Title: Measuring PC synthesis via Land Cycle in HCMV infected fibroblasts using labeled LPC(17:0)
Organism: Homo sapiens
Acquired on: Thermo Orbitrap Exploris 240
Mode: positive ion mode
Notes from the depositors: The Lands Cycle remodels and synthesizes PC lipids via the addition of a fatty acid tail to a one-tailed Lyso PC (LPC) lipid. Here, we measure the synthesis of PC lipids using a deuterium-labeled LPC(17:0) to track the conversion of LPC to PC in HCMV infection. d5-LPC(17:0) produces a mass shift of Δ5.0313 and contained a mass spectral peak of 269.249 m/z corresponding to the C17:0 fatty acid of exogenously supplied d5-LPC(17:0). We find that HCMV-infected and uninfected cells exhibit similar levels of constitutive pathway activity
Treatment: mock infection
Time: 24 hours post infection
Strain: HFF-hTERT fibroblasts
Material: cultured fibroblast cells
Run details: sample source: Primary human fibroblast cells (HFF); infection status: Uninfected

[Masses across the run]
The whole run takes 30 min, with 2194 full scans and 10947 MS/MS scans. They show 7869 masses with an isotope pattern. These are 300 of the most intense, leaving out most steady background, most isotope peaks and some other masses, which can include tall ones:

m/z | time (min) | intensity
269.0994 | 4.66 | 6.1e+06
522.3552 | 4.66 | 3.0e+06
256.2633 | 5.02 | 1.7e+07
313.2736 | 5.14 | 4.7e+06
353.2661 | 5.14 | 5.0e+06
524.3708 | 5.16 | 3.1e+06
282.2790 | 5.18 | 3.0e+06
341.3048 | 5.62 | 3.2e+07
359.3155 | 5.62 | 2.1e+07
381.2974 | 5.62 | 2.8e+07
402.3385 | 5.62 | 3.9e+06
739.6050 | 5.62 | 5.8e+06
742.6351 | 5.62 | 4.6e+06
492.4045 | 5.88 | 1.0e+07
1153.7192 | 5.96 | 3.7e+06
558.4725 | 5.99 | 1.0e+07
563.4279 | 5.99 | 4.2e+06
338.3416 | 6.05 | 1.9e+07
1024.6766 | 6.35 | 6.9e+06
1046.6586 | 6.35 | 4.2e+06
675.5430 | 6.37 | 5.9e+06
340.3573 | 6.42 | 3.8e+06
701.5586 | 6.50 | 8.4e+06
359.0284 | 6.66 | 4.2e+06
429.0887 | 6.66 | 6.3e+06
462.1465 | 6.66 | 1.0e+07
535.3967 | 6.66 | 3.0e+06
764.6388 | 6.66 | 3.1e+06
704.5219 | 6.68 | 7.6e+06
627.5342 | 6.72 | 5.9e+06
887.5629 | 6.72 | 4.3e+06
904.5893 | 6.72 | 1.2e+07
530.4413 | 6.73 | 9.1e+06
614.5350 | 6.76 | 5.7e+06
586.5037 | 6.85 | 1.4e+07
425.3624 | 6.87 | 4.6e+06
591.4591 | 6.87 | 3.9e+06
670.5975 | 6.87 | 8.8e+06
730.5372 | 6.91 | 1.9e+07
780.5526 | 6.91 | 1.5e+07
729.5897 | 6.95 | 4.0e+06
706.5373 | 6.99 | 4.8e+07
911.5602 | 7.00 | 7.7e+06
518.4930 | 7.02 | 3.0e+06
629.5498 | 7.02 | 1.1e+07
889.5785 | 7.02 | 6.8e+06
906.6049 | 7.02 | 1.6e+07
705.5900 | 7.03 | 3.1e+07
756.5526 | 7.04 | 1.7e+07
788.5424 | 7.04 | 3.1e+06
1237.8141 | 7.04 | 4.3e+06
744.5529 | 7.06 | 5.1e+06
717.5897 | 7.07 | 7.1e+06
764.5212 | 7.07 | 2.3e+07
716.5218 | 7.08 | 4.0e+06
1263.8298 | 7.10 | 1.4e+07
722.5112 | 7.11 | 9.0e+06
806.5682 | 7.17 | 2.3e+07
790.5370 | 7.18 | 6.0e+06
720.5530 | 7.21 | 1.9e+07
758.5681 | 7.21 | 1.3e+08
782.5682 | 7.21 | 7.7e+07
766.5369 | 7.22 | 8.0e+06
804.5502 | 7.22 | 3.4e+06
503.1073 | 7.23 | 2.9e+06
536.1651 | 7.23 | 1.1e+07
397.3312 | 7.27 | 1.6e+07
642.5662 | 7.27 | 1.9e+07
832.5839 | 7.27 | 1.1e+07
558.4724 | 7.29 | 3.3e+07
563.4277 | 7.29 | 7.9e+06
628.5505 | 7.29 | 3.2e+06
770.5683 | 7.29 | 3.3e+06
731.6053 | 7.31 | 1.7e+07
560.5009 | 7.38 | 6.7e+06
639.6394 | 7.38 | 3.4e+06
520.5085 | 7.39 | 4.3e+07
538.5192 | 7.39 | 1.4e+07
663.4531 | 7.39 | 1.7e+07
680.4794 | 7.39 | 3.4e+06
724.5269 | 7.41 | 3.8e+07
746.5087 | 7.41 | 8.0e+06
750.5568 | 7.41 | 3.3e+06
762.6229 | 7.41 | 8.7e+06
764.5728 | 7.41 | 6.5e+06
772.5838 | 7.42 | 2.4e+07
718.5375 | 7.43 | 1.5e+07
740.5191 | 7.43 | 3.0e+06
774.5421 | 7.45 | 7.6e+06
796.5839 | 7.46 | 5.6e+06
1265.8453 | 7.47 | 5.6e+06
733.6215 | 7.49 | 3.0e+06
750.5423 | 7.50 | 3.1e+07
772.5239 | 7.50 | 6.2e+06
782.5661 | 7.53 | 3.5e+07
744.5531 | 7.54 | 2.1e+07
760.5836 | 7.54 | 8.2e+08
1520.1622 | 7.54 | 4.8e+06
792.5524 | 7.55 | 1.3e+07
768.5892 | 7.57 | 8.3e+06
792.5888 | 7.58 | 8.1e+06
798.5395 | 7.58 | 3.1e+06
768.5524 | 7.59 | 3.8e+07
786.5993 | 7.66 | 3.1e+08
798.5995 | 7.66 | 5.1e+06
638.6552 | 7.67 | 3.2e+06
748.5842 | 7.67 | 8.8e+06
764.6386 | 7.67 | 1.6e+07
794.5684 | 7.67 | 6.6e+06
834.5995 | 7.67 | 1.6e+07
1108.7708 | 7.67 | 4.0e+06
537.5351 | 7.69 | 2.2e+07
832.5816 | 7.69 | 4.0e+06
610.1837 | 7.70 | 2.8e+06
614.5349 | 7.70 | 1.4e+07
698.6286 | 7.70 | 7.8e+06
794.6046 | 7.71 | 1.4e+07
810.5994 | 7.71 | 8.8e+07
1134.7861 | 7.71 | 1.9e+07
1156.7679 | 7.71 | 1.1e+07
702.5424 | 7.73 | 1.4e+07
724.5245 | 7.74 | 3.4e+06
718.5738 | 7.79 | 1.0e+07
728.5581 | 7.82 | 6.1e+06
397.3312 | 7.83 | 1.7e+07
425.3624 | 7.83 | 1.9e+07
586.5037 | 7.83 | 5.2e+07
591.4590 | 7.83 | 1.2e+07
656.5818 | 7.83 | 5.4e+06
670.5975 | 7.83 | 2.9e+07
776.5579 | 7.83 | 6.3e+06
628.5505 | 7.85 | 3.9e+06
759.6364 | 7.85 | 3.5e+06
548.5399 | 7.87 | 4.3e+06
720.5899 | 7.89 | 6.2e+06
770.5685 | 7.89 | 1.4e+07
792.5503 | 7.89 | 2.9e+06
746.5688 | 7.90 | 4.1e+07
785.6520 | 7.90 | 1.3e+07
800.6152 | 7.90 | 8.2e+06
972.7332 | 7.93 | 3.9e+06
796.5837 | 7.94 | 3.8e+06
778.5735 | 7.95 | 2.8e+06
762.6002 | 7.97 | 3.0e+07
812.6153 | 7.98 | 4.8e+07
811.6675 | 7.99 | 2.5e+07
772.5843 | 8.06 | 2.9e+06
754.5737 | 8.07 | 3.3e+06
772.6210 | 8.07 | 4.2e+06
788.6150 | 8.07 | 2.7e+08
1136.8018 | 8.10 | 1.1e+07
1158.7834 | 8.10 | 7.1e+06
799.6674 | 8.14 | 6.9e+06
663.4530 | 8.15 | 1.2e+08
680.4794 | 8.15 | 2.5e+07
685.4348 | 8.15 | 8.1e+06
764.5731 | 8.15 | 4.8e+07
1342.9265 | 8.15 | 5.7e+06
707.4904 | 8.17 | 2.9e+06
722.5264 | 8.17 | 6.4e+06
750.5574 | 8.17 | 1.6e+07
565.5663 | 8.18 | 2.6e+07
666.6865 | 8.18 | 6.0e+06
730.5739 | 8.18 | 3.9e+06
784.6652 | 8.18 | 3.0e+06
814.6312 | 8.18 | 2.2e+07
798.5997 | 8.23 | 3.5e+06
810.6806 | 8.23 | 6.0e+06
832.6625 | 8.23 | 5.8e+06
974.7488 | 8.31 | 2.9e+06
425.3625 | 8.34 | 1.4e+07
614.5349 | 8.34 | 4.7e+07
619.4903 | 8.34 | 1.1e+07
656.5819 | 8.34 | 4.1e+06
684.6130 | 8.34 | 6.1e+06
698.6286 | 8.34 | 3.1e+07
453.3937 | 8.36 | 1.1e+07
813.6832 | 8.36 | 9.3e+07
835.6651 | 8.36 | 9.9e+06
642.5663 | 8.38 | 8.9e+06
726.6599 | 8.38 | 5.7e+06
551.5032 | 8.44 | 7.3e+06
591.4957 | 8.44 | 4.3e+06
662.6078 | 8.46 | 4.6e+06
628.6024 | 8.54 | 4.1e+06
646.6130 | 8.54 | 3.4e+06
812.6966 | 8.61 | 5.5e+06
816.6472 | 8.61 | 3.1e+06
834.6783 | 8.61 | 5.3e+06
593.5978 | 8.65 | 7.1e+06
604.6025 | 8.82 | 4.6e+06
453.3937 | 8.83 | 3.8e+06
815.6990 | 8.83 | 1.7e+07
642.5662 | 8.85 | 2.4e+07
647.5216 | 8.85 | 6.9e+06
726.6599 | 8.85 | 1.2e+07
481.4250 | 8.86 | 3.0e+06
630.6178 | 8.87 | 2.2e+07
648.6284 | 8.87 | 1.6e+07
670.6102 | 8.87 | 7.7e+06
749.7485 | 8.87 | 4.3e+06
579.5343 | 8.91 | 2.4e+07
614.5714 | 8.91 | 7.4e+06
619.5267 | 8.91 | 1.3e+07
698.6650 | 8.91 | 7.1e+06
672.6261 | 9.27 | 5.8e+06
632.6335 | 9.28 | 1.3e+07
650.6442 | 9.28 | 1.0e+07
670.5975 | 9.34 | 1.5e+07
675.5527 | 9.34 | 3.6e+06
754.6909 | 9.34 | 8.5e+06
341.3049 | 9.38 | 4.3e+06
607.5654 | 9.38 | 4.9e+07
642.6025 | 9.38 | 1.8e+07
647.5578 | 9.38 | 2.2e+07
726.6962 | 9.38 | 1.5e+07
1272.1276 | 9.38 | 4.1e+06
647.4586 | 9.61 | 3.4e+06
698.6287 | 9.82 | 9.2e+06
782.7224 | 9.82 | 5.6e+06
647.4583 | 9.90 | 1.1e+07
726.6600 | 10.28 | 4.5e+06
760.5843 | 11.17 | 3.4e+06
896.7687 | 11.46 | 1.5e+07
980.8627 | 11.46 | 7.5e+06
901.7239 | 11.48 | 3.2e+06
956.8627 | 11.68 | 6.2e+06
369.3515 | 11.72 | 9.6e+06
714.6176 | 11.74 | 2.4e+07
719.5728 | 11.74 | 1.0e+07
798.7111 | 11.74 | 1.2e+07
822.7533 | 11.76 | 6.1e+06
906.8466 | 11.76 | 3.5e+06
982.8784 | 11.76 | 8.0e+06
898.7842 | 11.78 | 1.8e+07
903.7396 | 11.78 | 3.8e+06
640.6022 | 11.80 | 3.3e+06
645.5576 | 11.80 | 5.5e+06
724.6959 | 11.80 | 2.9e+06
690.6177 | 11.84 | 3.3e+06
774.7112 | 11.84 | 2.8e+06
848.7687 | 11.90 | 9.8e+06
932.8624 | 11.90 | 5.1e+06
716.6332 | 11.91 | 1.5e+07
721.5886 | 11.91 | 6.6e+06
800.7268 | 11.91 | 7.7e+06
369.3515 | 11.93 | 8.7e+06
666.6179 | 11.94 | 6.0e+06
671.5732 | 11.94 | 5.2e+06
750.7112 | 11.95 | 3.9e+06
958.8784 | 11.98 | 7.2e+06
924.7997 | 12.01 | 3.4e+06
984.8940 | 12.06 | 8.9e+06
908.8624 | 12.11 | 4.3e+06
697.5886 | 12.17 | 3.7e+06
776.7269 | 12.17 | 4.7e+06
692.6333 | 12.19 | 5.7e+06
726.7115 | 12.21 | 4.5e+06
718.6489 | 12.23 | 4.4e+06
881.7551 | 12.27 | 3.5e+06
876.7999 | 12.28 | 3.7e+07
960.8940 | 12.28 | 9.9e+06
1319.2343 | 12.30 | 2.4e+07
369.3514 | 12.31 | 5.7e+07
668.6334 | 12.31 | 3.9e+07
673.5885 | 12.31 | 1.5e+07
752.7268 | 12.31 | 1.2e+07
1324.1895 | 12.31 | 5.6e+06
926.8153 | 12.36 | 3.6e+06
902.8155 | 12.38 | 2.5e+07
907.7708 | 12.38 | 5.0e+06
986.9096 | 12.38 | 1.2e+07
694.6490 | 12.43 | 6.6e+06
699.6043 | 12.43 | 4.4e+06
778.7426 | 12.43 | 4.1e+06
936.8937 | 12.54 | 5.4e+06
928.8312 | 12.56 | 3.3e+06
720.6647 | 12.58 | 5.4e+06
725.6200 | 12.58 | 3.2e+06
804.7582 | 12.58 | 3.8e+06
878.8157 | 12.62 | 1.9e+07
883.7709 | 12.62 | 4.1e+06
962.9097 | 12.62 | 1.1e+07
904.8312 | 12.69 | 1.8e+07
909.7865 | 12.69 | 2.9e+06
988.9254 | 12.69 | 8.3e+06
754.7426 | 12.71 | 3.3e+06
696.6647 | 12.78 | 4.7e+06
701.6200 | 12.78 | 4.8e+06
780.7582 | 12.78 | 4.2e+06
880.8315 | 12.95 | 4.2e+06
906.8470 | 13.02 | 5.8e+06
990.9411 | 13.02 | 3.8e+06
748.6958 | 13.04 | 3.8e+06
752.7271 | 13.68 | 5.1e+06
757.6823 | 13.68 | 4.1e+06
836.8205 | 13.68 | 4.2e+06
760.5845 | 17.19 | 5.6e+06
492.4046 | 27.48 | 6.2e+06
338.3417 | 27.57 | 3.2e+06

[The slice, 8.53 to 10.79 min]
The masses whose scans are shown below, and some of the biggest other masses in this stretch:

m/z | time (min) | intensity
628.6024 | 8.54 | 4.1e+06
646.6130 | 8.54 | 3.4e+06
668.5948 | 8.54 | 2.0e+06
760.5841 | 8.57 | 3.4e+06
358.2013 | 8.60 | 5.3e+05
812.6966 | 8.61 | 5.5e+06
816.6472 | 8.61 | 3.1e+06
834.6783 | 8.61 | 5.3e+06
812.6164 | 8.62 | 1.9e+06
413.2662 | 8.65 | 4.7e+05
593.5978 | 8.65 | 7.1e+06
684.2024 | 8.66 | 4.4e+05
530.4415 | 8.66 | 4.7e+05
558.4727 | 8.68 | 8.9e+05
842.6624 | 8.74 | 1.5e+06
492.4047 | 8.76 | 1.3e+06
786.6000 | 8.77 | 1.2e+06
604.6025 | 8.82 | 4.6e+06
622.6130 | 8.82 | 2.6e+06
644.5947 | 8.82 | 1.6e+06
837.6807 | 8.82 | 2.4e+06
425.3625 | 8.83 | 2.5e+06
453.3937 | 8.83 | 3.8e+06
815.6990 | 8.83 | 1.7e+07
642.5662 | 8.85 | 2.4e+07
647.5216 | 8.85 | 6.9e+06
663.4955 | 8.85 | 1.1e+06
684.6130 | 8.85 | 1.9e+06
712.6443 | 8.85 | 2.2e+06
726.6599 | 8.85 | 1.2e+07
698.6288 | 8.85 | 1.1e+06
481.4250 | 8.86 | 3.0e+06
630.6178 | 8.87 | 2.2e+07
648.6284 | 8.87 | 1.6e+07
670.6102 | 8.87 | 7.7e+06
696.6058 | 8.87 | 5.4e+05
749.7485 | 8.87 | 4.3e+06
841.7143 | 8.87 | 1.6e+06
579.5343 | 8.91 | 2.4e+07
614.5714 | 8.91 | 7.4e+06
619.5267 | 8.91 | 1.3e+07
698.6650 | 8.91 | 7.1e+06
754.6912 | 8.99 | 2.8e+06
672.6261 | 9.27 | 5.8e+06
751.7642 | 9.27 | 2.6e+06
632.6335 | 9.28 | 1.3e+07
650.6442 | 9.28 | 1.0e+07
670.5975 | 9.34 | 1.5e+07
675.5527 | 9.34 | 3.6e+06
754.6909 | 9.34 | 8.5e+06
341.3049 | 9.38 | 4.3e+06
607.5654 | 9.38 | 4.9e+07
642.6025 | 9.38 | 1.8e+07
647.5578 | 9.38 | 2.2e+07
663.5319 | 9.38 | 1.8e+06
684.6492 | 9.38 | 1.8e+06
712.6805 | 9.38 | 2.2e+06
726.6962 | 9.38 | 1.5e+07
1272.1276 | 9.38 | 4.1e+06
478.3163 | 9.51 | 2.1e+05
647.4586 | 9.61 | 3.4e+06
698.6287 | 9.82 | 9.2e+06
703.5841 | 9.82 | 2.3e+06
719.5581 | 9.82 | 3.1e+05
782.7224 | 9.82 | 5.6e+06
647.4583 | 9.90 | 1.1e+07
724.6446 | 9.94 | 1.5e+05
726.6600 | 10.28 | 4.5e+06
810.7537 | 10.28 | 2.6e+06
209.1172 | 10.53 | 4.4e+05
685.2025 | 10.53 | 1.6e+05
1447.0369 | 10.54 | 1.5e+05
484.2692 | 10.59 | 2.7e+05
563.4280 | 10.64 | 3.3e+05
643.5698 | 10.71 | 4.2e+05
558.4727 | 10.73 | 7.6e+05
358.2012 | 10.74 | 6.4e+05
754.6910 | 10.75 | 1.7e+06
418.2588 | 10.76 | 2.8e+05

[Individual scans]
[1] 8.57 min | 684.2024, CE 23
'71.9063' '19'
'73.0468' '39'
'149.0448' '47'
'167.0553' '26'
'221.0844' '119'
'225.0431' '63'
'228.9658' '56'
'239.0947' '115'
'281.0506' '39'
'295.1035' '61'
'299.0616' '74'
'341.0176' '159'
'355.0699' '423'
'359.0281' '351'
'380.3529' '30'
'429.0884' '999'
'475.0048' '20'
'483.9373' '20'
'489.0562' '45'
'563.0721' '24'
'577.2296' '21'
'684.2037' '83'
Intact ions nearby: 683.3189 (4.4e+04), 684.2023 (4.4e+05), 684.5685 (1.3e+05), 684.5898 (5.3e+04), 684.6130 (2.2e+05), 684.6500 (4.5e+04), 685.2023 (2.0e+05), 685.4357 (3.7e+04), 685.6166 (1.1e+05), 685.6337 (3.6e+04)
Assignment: Reads as siloxane background ion. The spectrum may be mixed.

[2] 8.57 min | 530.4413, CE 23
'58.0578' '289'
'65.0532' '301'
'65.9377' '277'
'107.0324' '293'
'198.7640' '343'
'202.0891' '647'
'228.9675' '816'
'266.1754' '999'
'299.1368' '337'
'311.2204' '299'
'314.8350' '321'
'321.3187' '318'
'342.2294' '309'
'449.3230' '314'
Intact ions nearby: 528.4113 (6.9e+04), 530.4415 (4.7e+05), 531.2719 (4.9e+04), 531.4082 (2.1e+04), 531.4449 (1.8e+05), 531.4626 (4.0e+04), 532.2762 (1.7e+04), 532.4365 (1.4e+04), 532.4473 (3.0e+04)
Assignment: Best ion formula, uncertain: C30H60NO6+. A better scan would help confirm this. Some main peaks are unassigned, so the spectrum may be mixed.

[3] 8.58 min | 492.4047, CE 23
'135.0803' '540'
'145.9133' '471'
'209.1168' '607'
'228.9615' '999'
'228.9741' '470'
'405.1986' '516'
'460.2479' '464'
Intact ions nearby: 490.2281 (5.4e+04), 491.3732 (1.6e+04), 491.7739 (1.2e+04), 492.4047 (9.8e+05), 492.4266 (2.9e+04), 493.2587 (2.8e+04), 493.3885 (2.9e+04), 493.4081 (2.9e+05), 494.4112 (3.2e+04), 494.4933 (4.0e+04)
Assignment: Best ion formula, uncertain: C30H54NO4+. A better scan would help confirm this. Some main peaks are unassigned, so the spectrum may be mixed.

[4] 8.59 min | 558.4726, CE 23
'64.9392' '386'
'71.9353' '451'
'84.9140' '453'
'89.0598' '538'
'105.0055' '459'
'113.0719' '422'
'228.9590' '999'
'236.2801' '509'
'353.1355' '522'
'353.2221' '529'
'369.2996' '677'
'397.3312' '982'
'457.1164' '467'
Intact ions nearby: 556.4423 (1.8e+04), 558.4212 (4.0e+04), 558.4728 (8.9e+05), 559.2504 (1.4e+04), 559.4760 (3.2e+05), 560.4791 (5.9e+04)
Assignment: Best ion formula, uncertain: C32H64NO6+. Some main peaks are unassigned, so the spectrum may be mixed.

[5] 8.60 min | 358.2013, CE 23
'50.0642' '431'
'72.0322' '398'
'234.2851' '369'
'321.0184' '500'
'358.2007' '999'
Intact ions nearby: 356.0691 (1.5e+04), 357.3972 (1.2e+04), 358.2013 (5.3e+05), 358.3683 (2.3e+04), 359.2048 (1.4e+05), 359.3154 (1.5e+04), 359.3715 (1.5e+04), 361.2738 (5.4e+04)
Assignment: Best ion formula, uncertain: C21H28NO4+. A better scan would help confirm this.

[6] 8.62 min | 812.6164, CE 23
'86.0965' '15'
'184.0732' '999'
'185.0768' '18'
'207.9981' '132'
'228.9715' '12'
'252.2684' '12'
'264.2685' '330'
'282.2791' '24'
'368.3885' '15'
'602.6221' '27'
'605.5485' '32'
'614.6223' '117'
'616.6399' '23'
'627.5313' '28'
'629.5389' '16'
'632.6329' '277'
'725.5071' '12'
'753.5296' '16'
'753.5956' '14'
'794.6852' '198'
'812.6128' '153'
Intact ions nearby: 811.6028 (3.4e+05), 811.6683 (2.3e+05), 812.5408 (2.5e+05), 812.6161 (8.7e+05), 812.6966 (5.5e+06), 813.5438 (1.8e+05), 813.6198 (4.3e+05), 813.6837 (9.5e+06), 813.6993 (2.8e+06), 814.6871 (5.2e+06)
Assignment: Ion C46H87NO8P+, likely [M+H]+ of C46H86NO8P; structure open. A better scan would help confirm this. The spectrum may be mixed.
Assigned peaks:
  184.0732 C5H15NO4P+
  264.2685 C18H34N+
  614.6223 C42H80NO+
  632.6329 C42H82NO2+
  812.6128 C46H87NO8P+ precursor

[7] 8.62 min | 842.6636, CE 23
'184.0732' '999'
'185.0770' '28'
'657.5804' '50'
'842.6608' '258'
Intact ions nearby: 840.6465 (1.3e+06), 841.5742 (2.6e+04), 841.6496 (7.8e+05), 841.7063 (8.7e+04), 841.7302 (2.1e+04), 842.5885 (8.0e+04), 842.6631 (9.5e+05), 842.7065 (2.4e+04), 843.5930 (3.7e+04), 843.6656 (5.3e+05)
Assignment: Ion C48H93NO8P+, likely [M+H]+ of C48H92NO8P; structure open.
Assigned peaks:
  184.0732 C5H15NO4P+
  657.5804 C43H77O4+
  842.6608 C48H93NO8P+ precursor

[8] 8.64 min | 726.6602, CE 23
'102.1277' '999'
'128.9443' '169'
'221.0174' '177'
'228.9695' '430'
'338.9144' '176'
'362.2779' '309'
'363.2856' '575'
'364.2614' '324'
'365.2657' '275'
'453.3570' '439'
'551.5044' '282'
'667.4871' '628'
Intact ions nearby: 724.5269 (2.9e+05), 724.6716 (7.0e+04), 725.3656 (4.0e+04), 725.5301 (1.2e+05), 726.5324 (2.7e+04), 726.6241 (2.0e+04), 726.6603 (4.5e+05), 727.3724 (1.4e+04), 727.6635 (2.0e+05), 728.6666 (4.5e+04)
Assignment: Best ion formula, uncertain: C44H88NO6+.

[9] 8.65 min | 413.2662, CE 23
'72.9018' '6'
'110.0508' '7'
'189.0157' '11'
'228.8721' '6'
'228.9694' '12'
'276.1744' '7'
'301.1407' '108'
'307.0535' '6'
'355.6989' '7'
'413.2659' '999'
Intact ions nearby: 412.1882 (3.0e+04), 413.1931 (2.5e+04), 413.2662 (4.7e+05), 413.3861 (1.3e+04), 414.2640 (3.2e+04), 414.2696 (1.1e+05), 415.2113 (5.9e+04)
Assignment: [M+Na]+ of C24H38O4; a weak lead is Dioctyl Phthalate, CCCCCCCCOC(=O)c1ccccc1C(=O)OCCCCCCCC or something close to it.
Assigned peaks:
  189.0157 C8H6NaO4+
  301.1407 C16H22NaO4+
  413.2659 C24H38NaO4+ precursor

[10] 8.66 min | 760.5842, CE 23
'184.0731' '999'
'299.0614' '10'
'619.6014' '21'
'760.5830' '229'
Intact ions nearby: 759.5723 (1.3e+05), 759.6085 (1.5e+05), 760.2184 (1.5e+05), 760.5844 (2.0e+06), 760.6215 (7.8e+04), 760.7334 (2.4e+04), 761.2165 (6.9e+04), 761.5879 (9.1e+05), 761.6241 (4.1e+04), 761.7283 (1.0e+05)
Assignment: Ion C42H83NO8P+, likely [M+H]+ of C42H82NO8P; structure open. Class: Glycerophospholipids.
Assigned peaks:
  184.0731 C5H15NO4P+
  760.5830 C42H83NO8P+ precursor

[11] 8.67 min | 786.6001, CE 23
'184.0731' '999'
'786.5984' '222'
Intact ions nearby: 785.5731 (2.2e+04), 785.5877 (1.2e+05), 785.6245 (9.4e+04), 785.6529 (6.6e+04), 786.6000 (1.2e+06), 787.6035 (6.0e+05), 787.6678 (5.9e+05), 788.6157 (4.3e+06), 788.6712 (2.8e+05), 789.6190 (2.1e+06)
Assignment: The ion is C44H85NO8P+. A better scan would help confirm this.
Assigned peaks:
  184.0731 C5H15NO4P+
  786.5984 C44H85NO8P+ precursor

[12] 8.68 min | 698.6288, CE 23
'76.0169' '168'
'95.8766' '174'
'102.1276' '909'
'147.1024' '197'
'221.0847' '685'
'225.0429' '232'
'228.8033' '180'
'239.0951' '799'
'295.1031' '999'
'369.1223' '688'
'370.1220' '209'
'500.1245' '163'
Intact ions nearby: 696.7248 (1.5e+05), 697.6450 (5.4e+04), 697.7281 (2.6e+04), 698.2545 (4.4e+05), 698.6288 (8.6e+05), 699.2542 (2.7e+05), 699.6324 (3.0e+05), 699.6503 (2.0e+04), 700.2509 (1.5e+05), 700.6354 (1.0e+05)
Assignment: Best ion formula, uncertain: C42H84NO6+. A better scan would help confirm this.

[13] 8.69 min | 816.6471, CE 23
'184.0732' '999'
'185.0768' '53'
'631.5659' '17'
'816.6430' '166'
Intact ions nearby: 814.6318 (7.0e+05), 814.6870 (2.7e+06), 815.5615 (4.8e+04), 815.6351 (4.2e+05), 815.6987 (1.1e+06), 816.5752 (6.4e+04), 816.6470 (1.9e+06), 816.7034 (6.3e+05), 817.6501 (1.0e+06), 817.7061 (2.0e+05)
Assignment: Tentatively the lipid PC 38:1 (C46H90NO8P, [M+H]+).
Assigned peaks:
  184.0732 C5H15NO4P+
  816.6430 C46H91NO8P+ precursor

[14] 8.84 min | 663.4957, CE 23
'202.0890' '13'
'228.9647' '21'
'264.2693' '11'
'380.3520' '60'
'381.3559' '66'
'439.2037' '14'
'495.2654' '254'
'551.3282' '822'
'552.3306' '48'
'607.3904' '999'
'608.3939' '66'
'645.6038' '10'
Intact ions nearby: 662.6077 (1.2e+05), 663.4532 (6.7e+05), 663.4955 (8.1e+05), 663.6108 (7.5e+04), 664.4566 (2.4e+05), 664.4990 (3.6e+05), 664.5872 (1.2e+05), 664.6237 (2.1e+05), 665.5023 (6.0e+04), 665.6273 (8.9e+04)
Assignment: The ion is C38H72KO6+. This ion alone may not settle the call. Some main peaks are unassigned, so the spectrum may be mixed.

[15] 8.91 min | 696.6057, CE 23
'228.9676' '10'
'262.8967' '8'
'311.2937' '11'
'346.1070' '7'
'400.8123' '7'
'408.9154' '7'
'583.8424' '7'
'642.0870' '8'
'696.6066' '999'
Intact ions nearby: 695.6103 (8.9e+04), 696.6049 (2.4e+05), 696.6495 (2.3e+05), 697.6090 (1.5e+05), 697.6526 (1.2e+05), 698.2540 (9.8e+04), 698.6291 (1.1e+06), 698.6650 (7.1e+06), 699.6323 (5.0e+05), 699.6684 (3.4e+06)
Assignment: Reads as inorganic or metal-containing ion.

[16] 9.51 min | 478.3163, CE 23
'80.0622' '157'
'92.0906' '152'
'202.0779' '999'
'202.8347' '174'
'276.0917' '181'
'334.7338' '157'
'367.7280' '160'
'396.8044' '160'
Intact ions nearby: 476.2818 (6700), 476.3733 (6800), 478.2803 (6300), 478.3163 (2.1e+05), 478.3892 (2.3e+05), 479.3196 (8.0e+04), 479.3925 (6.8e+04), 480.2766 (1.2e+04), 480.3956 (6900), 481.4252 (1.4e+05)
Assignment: Candidate ion formulas, none certain: C27H44NO6+, score 0.15. The spectrum may be mixed.

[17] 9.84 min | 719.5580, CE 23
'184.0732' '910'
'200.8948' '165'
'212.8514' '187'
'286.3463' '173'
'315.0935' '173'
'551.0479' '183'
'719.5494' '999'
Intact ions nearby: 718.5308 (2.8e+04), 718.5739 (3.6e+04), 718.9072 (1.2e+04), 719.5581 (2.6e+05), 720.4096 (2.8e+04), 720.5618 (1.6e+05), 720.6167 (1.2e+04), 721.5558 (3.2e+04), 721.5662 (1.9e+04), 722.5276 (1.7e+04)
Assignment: Candidate ion formulas, none certain: C40H80O8P+, score 0.31.

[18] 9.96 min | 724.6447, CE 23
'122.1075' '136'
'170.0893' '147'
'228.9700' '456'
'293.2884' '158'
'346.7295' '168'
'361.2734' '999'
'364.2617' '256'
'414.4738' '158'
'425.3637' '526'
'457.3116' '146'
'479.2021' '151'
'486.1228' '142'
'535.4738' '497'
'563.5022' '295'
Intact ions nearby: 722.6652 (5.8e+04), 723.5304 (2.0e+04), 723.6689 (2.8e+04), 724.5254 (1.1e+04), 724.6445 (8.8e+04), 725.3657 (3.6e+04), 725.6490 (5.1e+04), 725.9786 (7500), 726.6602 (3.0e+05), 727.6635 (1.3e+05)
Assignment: Best ion formula, uncertain: C44H86NO6+.

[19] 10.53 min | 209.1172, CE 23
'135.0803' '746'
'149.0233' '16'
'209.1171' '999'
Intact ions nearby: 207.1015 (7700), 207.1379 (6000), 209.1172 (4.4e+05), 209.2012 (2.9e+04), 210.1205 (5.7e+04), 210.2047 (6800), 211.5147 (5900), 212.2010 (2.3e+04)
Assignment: Ion C12H17O3+, likely [M+H]+ of C12H16O3; structure open.
Assigned peaks:
  135.0803 C9H11O+ (loss of C3H6O2)
  209.1171 C12H17O3+ precursor

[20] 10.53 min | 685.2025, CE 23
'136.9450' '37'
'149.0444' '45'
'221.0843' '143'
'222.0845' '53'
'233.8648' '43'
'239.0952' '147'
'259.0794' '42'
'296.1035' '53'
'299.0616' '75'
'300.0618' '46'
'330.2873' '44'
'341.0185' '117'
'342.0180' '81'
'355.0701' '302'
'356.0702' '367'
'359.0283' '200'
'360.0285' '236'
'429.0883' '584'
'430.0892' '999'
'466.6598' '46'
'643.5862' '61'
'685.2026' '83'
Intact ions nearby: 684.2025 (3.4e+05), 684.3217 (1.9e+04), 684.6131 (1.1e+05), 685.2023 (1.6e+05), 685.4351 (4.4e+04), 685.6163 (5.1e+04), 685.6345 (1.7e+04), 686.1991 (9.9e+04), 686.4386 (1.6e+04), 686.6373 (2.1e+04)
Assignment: Reads as siloxane background ion. The spectrum may be mixed.

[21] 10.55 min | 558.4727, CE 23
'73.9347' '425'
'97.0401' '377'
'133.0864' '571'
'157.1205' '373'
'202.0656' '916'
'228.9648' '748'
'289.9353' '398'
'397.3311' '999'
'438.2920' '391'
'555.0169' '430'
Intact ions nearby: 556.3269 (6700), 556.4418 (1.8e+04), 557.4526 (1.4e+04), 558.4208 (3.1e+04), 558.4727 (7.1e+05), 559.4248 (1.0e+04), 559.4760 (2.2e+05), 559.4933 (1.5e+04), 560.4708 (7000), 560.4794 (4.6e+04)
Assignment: Best ion formula, uncertain: C32H64NO6+.

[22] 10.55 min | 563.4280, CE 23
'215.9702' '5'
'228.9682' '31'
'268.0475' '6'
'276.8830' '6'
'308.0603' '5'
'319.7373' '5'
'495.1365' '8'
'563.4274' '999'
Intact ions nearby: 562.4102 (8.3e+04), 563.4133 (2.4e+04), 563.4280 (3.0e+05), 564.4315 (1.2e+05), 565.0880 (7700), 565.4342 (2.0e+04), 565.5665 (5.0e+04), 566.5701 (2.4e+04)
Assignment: Best ion formula, uncertain: C32H60NaO6+. This ion alone may not settle the call.

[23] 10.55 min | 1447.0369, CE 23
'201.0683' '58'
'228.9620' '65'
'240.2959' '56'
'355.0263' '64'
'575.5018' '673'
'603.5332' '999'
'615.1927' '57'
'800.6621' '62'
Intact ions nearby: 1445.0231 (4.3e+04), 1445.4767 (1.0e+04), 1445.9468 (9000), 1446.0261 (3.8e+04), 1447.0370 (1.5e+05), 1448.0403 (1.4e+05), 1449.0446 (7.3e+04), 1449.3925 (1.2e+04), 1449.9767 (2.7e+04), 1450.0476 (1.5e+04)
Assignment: Best ion formula, uncertain: C79H150NO17P2+. Some main peaks are unassigned, so the spectrum may be mixed.

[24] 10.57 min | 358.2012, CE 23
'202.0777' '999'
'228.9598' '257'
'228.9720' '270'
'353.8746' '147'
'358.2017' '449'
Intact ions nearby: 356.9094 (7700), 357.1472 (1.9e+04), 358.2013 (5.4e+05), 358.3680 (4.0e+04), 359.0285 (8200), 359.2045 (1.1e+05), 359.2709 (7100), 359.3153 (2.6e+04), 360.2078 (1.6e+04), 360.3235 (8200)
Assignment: Best ion formula, uncertain: C21H28NO4+. A better scan would help confirm this.

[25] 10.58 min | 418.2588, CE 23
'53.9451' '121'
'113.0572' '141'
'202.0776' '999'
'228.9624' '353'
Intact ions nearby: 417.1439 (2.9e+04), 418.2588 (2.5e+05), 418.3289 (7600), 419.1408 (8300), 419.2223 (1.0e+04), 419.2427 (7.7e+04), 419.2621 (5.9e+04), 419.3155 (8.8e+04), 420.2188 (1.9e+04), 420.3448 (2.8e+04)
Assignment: Best ion formula, uncertain: C24H36NO5+.
Ranked candidates for C24H35NO5 [M+H]+:
  Decoquinate, CCCCCCCCCCOc1cc2c(O)c(C(=O)OCC)cnc2cc1OCC: 0.11
  other: 0.89
Assigned peaks:
  202.0776 C16H10+•

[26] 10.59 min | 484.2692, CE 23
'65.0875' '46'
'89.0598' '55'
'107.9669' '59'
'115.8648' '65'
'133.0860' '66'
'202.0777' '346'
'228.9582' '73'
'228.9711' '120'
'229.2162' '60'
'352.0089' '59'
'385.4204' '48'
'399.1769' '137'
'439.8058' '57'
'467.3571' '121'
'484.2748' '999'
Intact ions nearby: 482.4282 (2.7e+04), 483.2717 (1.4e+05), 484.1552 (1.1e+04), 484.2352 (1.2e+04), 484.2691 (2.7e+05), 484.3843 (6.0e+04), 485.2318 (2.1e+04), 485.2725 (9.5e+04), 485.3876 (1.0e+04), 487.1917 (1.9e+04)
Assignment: Unknown.

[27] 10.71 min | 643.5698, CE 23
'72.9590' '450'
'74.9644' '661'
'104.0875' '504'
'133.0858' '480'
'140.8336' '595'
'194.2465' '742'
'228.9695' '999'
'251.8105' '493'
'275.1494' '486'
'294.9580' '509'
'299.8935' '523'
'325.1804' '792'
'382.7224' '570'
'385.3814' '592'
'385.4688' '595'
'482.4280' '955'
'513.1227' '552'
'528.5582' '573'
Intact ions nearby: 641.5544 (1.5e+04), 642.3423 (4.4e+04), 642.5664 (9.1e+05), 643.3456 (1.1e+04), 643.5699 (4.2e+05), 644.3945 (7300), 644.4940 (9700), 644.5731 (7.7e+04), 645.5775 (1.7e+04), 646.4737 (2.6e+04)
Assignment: The ion is C38H76NO6+. What was isolated is the M+1 isotope of that ion.

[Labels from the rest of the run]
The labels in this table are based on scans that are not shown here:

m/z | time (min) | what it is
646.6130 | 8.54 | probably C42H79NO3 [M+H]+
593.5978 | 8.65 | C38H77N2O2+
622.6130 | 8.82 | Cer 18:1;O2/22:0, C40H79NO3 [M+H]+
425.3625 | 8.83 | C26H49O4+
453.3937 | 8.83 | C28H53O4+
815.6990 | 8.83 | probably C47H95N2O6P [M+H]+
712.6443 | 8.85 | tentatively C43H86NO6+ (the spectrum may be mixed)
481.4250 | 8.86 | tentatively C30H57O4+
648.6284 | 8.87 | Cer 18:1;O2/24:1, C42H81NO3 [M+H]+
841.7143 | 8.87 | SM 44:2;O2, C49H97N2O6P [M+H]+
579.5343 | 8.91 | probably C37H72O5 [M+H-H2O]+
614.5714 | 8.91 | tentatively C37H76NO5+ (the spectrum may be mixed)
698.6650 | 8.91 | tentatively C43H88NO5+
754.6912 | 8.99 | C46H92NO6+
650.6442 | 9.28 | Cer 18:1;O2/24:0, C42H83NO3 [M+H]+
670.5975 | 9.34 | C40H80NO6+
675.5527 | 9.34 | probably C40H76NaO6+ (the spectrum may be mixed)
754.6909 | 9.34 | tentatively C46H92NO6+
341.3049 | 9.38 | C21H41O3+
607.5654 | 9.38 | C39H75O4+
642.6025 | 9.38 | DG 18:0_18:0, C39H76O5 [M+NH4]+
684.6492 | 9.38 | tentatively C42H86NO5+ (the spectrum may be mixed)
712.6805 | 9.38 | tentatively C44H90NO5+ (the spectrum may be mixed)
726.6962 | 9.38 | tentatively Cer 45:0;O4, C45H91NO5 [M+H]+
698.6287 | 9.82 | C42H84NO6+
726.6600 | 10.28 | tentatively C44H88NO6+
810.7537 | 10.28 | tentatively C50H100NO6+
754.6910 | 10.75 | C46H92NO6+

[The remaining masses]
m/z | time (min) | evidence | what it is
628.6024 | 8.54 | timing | probably [M+H-H2O]+ of the molecule that gives 646.6130 (C42H79NO3)
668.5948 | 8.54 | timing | probably [M+Na]+ of the molecule that gives 646.6130 (C42H79NO3)
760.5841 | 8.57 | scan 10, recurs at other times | probably C42H82NO8P [M+H]+ (perhaps background, or a peak's tail)
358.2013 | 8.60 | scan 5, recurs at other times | tentatively C21H28NO4+ (perhaps background, or a peak's tail)
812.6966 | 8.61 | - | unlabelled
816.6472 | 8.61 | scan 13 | tentatively PC 38:1, C46H90NO8P [M+H]+
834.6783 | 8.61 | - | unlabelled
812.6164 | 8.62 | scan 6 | probably C46H86NO8P [M+H]+ (the spectrum may be mixed)
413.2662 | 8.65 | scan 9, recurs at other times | tentatively Dioctyl Phthalate or an isomer, C24H38O4 [M+Na]+, usually a lab contaminant (perhaps background, or a peak's tail)
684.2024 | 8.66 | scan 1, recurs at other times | probably a siloxane background ion (perhaps background, or a peak's tail)
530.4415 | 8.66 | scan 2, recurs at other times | tentatively C30H60NO6+ (the spectrum may be mixed) (perhaps background, or a peak's tail)
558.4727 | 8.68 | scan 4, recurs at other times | tentatively C32H64NO6+ (the spectrum may be mixed) (perhaps background, or a peak's tail)
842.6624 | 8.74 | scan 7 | probably C48H92NO8P [M+H]+
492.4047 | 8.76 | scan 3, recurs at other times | tentatively C30H54NO4+ (the spectrum may be mixed) (perhaps background, or a peak's tail)
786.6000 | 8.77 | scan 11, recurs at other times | probably C44H85NO8P+ (perhaps background, or a peak's tail)
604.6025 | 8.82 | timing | probably [M+H-H2O]+ of the molecule that gives 622.6130 (Cer 18:1;O2/22:0)
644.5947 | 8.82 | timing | probably [M+Na]+ of the molecule that gives 622.6130 (Cer 18:1;O2/22:0)
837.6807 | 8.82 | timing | probably [M+Na]+ of the molecule that gives 815.6990 (C47H95N2O6P)
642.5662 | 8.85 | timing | probably [M+NH4]+ of the molecule that gives 663.4955 (C38H72O6)
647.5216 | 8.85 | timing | probably [M+Na]+ of the molecule that gives 663.4955 (C38H72O6)
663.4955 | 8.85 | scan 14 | probably C38H72KO6+ (the spectrum may be mixed), which with 647.5216 and 642.5662 fits [M+K]+ of C38H72O6
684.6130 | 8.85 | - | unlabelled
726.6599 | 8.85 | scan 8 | tentatively C44H88NO6+
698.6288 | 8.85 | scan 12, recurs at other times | tentatively C42H84NO6+ (perhaps background, or a peak's tail)
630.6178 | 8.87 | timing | probably [M+H-H2O]+ of the molecule that gives 648.6284 (Cer 18:1;O2/24:1)
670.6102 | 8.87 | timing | probably [M+Na]+ of the molecule that gives 648.6284 (Cer 18:1;O2/24:1)
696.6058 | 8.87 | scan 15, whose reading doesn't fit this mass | unlabelled
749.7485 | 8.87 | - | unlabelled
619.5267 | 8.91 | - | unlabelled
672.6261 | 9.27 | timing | probably [M+Na]+ of the molecule that gives 650.6442 (Cer 18:1;O2/24:0)
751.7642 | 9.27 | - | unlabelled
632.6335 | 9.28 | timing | probably [M+H-H2O]+ of the molecule that gives 650.6442 (Cer 18:1;O2/24:0)
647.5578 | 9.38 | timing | probably [M+Na]+ of the molecule that gives 642.6025 (DG 18:0_18:0)
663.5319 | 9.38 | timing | probably [M+K]+ of the molecule that gives 642.6025 (DG 18:0_18:0)
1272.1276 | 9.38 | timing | probably [2M+Na]+ of the molecule that gives 642.6025 (DG 18:0_18:0)
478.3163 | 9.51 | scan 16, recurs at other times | unlabelled (perhaps background, or a peak's tail)
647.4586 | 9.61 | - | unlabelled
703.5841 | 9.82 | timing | probably [M+Na]+ of the molecule that gives 698.6287 (C42H80O6)
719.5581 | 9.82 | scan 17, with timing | probably [M+K]+ of the molecule that gives 698.6287 (C42H80O6)
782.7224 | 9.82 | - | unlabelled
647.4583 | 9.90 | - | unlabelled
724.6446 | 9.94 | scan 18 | tentatively C44H86NO6+
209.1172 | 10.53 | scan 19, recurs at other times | probably C12H16O3 [M+H]+ (perhaps background, or a peak's tail)
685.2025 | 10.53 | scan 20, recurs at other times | probably a siloxane background ion (perhaps background, or a peak's tail)
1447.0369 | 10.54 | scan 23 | tentatively C79H150NO17P2+ (the spectrum may be mixed)
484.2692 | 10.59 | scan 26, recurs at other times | unlabelled (perhaps background, or a peak's tail)
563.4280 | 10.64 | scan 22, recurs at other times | tentatively C32H60NaO6+ (perhaps background, or a peak's tail)
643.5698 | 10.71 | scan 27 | perhaps an isotope peak of C38H76NO6+
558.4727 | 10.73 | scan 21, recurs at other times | tentatively C32H64NO6+ (perhaps background, or a peak's tail)
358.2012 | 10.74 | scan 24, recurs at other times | tentatively C21H28NO4+ (perhaps background, or a peak's tail)
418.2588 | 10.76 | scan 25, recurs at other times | tentatively C24H36NO5+ (perhaps background, or a peak's tail)

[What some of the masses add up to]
- At 8.54 min, 3 masses probably come from one molecule, C42H79NO3: 646.6130 [M+H]+, 668.5948 [M+Na]+ and 628.6024 [M+H-H2O]+.
- At 8.82 min, 3 masses probably come from one molecule, Cer 18:1;O2/22:0 (C40H79NO3): 622.6130 [M+H]+, 644.5947 [M+Na]+ and 604.6025 [M+H-H2O]+.
- At 8.83 min, 2 masses probably come from one molecule, C47H95N2O6P: 815.6990 [M+H]+ and 837.6807 [M+Na]+.
- At 8.85 min, 3 masses probably come from one molecule, C38H72O6: 663.4955 [M+K]+, 647.5216 [M+Na]+ and 642.5662 [M+NH4]+.
- At 8.87 min, 3 masses probably come from one molecule, Cer 18:1;O2/24:1 (C42H81NO3): 648.6284 [M+H]+, 670.6102 [M+Na]+ and 630.6178 [M+H-H2O]+.
- At 9.28 min, 3 masses probably come from one molecule, Cer 18:1;O2/24:0 (C42H83NO3): 650.6442 [M+H]+, 672.6261 [M+Na]+ and 632.6335 [M+H-H2O]+.
- At 9.38 min, 4 masses probably come from one molecule, DG 18:0_18:0 (C39H76O5): 642.6025 [M+NH4]+, 647.5578 [M+Na]+, 663.5319 [M+K]+ and 1272.1276 [2M+Na]+.
- At 9.82 min, 3 masses probably come from one molecule, C42H80O6: 698.6287 [M+NH4]+, 703.5841 [M+Na]+ and 719.5581 [M+K]+.